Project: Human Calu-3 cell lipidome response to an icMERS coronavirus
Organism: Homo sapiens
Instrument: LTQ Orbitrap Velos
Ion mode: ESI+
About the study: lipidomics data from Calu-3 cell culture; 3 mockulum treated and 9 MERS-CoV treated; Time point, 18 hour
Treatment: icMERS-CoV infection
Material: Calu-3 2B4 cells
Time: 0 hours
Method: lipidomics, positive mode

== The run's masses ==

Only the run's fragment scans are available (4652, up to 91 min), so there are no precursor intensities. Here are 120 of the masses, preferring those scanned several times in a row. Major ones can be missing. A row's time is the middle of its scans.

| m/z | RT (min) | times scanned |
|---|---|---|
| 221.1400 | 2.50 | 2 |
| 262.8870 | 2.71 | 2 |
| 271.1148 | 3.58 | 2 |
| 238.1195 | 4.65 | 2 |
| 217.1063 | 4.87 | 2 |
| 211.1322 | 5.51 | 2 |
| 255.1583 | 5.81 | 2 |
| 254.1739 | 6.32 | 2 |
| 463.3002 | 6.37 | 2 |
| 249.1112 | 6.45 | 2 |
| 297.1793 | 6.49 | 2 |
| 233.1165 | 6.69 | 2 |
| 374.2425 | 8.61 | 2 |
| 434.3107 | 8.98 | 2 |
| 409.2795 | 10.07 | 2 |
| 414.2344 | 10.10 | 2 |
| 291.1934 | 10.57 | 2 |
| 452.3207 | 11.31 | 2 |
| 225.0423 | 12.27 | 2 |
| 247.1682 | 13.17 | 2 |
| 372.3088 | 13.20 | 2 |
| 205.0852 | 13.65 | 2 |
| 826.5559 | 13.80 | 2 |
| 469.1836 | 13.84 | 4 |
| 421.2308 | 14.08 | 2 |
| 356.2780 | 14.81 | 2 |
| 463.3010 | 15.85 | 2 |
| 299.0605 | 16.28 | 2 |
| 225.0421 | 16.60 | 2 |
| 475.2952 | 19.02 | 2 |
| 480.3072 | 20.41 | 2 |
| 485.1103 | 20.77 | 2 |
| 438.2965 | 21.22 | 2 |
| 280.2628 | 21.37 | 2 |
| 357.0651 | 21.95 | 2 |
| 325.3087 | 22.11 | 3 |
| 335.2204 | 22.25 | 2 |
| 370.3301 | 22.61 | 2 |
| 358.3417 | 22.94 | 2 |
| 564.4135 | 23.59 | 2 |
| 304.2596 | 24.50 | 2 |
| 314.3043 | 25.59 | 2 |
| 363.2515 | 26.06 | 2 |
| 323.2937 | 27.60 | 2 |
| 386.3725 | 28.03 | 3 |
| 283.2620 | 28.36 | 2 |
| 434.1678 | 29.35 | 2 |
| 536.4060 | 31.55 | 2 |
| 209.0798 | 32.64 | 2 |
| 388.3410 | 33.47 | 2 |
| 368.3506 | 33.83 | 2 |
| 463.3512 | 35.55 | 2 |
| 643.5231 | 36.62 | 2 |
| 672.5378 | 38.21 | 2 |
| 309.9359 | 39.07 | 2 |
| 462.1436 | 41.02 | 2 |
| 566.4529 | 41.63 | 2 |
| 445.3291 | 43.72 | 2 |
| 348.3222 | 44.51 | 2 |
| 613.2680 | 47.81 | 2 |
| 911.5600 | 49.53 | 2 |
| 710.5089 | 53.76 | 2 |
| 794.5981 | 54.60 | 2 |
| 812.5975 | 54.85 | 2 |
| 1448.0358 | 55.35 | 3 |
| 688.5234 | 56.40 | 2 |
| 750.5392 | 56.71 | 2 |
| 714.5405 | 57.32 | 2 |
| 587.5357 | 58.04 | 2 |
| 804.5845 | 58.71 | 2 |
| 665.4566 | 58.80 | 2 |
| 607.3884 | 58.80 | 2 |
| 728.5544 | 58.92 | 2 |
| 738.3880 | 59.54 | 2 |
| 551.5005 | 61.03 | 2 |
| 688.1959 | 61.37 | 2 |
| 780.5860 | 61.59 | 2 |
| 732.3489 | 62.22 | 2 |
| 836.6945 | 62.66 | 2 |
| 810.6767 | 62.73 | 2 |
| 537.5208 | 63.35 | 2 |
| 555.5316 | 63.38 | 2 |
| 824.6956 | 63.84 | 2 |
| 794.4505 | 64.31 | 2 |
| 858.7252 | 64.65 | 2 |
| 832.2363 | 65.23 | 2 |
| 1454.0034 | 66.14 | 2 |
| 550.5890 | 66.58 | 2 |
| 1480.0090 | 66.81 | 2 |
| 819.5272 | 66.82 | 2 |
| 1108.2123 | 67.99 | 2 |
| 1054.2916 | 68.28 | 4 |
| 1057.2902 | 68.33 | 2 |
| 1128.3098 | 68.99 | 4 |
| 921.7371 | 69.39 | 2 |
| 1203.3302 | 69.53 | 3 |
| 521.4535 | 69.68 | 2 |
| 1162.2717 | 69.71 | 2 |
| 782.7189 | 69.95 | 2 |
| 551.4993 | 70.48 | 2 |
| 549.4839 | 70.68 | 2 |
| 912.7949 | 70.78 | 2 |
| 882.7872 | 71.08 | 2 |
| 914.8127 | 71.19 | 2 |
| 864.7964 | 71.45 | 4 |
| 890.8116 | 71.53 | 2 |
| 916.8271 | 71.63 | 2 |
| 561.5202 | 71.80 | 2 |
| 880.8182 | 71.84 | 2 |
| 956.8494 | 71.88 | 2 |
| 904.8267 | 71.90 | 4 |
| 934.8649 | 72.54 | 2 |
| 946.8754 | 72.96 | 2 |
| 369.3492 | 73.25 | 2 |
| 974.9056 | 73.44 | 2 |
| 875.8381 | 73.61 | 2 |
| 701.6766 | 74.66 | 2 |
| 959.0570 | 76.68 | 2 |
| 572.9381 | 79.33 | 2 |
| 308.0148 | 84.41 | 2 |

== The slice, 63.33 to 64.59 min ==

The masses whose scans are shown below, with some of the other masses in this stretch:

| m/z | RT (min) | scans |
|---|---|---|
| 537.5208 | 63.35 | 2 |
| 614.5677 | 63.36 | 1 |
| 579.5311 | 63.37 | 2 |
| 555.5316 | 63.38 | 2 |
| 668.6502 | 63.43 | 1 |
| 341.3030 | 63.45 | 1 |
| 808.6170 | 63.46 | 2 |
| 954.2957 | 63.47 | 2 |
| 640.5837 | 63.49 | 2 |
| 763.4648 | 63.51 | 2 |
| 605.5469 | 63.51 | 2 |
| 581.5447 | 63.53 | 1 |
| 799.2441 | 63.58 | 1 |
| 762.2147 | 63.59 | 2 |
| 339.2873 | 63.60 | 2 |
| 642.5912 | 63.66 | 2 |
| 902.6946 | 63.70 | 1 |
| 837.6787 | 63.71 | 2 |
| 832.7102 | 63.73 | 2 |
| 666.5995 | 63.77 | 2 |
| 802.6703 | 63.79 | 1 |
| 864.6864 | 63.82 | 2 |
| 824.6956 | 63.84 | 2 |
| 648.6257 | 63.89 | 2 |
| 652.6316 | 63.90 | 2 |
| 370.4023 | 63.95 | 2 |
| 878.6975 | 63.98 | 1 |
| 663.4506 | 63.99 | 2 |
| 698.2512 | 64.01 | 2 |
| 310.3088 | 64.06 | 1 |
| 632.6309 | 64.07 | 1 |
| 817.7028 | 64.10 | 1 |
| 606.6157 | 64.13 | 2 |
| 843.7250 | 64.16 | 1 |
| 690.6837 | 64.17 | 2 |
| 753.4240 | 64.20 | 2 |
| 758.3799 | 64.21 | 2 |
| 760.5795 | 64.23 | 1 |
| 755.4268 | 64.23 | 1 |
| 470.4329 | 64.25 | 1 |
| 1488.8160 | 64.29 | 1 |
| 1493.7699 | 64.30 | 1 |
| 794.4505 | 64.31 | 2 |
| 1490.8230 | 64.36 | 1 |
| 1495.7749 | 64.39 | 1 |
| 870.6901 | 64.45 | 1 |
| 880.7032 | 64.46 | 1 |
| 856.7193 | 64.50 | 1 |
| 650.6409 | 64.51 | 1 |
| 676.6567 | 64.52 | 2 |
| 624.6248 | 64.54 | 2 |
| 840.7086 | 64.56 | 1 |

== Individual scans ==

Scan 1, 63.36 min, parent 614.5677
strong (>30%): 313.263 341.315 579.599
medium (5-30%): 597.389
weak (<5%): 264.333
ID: Tentative composition C37H76NO5+. This scan alone may not settle the call. Some main peaks are unassigned, so the spectrum may be mixed.

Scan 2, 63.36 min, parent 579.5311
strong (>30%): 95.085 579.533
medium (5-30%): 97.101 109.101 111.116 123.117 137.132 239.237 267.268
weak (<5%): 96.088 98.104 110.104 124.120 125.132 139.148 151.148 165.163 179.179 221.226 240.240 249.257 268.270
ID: Tentative composition C37H71O4+.
Assigned peaks:
  579.533 C37H71O4+ precursor
  267.268 C18H35O+
  249.257 C18H33+
  239.237 C16H31O+
  221.226 C16H29+
  165.163 C12H21+
  151.148 C11H19+
  137.132 C10H17+
  125.132 C9H17+
  123.117 C9H15+
  111.116 C8H15+
  109.101 C8H13+
  97.101 C7H13+
  95.085 C7H11+

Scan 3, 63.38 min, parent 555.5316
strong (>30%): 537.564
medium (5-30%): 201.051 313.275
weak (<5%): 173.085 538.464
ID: Tentative composition C35H71O4+. This scan alone may not settle the call. Some main peaks are unassigned, so the spectrum may be mixed.

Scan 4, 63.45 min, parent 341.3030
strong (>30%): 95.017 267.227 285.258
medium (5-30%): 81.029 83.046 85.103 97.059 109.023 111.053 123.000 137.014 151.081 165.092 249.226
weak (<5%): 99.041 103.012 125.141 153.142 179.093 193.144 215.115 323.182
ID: Tentative composition C21H41O3+. Some main peaks are unassigned, so the spectrum may be mixed.

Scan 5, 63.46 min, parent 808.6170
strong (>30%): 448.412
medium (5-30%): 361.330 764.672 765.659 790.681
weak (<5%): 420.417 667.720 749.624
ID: Ion formula C47H87NO7P+; adduct and structure open. This scan alone may not settle the call. Estimated probability 0.96.
Assigned peaks:
  448.412 C29H54NO2+
  361.330 C21H45O4+

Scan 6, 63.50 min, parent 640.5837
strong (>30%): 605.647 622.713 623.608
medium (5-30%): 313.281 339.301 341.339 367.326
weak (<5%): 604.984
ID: Tentative composition C39H78NO5+. Some main peaks are unassigned, so the spectrum may be mixed.

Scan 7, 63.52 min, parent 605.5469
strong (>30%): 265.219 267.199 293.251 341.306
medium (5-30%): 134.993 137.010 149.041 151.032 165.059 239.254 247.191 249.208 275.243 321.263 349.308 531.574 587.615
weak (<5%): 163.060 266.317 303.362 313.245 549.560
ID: Ion formula C39H73O4+; adduct and structure open. This scan alone may not settle the call.

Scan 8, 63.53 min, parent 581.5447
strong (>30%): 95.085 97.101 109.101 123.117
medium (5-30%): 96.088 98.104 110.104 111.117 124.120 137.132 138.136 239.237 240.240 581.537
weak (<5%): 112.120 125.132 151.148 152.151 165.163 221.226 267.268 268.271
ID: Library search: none. Ranked ion formulas (unconfirmed): C37H73O4+ 0.12. By mass alone: 137.132 C10H17+, 123.117 C9H15+, 111.117 C8H15+, 109.101 C8H13+, 97.101 C7H13+, 95.085 C7H11+.

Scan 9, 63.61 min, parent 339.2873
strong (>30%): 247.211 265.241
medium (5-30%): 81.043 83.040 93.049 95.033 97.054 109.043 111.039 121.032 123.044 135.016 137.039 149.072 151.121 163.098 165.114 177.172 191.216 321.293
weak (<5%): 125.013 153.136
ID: Tentative composition C21H39O3+. This scan alone may not settle the call. Some main peaks are unassigned, so the spectrum may be mixed.

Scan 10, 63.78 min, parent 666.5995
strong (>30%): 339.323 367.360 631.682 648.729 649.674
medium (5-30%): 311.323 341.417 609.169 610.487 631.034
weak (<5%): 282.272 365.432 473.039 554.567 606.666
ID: Likely inorganic or metal-containing ion. Estimated probability 0.80.

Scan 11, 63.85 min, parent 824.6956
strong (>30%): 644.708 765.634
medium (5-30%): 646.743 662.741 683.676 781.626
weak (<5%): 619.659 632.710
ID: Tentative composition C49H94NO8+. This scan alone may not settle the call. Some main peaks are unassigned, so the spectrum may be mixed.

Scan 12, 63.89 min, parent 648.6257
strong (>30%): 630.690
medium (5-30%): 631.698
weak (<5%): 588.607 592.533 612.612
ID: Ion formula C42H82NO3+; adduct and structure open. This scan alone may not settle the call. Some main peaks are unassigned, so the spectrum may be mixed.

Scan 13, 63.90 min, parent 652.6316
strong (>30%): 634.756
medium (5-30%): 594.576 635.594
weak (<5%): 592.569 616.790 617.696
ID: Likely inorganic or metal-containing ion. Estimated probability 0.65.

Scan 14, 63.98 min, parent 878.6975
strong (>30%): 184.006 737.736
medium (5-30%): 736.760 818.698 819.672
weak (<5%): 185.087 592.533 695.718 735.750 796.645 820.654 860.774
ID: Tentative composition C52H97NO7P+. This ion alone may not settle the call.

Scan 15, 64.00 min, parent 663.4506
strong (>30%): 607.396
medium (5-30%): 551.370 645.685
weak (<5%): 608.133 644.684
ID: Ion formula C42H64O4P+; adduct and structure open. This scan alone may not settle the call.

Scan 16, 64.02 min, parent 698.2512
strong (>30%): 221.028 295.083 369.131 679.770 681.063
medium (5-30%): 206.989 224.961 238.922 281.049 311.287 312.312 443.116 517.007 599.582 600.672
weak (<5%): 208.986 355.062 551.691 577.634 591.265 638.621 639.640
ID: Likely siloxane background ion. This scan alone may not settle the call. Estimated probability 0.93.

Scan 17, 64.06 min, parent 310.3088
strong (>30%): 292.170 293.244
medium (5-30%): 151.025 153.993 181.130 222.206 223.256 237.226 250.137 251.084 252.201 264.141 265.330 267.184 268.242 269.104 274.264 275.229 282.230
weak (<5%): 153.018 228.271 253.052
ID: Tentative composition C20H40NO+. Some main peaks are unassigned, so the spectrum may be mixed.

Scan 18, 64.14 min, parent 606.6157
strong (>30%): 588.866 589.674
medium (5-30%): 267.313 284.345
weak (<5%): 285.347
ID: Ion formula C40H80NO2+; adduct and structure open. This scan alone may not settle the call. Some main peaks are unassigned, so the spectrum may be mixed.

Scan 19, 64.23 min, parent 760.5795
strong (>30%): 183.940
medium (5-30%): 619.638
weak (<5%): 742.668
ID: Tentative composition C42H83NO8P+. Estimated probability 0.71.

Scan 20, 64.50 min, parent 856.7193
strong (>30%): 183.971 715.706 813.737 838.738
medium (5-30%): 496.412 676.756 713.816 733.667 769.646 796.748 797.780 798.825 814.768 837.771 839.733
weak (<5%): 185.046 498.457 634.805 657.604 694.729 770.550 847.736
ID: Tentative composition C50H98NO9+. This scan alone may not settle the call. Some main peaks are unassigned, so the spectrum may be mixed.

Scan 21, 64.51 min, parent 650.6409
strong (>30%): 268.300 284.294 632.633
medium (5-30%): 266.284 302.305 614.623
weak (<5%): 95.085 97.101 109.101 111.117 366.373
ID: Tentatively the lipid Cer 42:1;O2 (C42H83NO3, [M+H]+). Estimated probability 0.66.
Assigned peaks:
  632.633 C42H82NO2+ loss of H2O
  614.623 C42H80NO+ loss of 2 H2O
  302.305 C18H40NO2+
  284.294 C18H38NO+
  268.300 C18H38N+
  266.284 C18H36N+

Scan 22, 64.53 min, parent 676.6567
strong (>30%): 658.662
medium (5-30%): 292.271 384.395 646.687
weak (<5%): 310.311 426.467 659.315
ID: Tentative composition C44H86NO3+. Some main peaks are unassigned, so the spectrum may be mixed.

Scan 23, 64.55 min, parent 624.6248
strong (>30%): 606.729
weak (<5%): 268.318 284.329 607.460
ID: Ion formula C40H82NO3+; adduct and structure open. This scan alone may not settle the call. Some main peaks are unassigned, so the spectrum may be mixed.

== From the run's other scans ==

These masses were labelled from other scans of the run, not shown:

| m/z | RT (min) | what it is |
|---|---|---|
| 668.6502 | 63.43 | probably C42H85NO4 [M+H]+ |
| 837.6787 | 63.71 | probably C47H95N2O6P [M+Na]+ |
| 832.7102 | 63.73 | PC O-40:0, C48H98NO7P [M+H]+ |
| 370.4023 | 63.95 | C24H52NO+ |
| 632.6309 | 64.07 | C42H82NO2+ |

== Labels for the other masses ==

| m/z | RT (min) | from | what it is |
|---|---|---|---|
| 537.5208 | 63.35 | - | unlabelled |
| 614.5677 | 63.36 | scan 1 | tentatively C37H76NO5+ (the spectrum may be mixed) |
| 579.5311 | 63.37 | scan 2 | tentatively C37H71O4+ |
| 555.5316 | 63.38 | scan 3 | tentatively C35H71O4+ (the spectrum may be mixed) |
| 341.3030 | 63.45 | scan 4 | tentatively C21H41O3+ (the spectrum may be mixed) |
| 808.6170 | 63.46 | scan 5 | probably C47H87NO7P+ |
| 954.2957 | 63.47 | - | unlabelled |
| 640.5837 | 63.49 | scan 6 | tentatively C39H78NO5+ (the spectrum may be mixed) |
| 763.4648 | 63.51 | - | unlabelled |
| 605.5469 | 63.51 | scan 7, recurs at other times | probably C39H73O4+ (perhaps background, or a peak's tail) |
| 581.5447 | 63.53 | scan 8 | unlabelled |
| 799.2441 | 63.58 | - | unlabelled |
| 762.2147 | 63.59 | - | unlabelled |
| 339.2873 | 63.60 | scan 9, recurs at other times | tentatively C21H39O3+ (the spectrum may be mixed) (perhaps background, or a peak's tail) |
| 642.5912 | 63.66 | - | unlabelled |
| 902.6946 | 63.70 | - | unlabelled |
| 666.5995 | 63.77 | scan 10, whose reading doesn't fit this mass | unlabelled |
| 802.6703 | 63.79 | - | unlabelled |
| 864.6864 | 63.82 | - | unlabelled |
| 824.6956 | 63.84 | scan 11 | tentatively C49H94NO8+ (the spectrum may be mixed) |
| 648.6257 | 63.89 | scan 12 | probably C42H82NO3+ (the spectrum may be mixed) |
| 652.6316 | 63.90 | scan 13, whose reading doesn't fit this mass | unlabelled |
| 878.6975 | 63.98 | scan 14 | tentatively C52H97NO7P+ |
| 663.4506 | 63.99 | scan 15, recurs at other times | probably C42H64O4P+ (perhaps background, or a peak's tail) |
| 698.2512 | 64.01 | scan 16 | probably a siloxane background ion |
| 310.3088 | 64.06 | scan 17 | tentatively C20H40NO+ (the spectrum may be mixed) |
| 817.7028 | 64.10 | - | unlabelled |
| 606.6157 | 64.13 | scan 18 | probably C40H80NO2+ (the spectrum may be mixed) |
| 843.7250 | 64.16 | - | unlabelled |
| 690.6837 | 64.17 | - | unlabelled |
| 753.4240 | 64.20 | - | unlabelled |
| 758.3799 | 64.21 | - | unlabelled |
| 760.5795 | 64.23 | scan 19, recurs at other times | tentatively C42H83NO8P+ (perhaps background, or a peak's tail) |
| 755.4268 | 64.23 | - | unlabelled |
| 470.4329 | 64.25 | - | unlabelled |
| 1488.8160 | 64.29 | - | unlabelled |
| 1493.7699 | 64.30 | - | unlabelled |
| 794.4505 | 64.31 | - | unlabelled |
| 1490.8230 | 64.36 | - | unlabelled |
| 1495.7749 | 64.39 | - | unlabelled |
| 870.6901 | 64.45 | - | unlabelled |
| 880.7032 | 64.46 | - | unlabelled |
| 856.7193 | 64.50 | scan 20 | tentatively C50H98NO9+ (the spectrum may be mixed) |
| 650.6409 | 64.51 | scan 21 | tentatively Cer 42:1;O2, C42H83NO3 [M+H]+ |
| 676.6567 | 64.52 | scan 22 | tentatively C44H86NO3+ (the spectrum may be mixed) |
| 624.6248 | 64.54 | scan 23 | probably C40H82NO3+ (the spectrum may be mixed) |
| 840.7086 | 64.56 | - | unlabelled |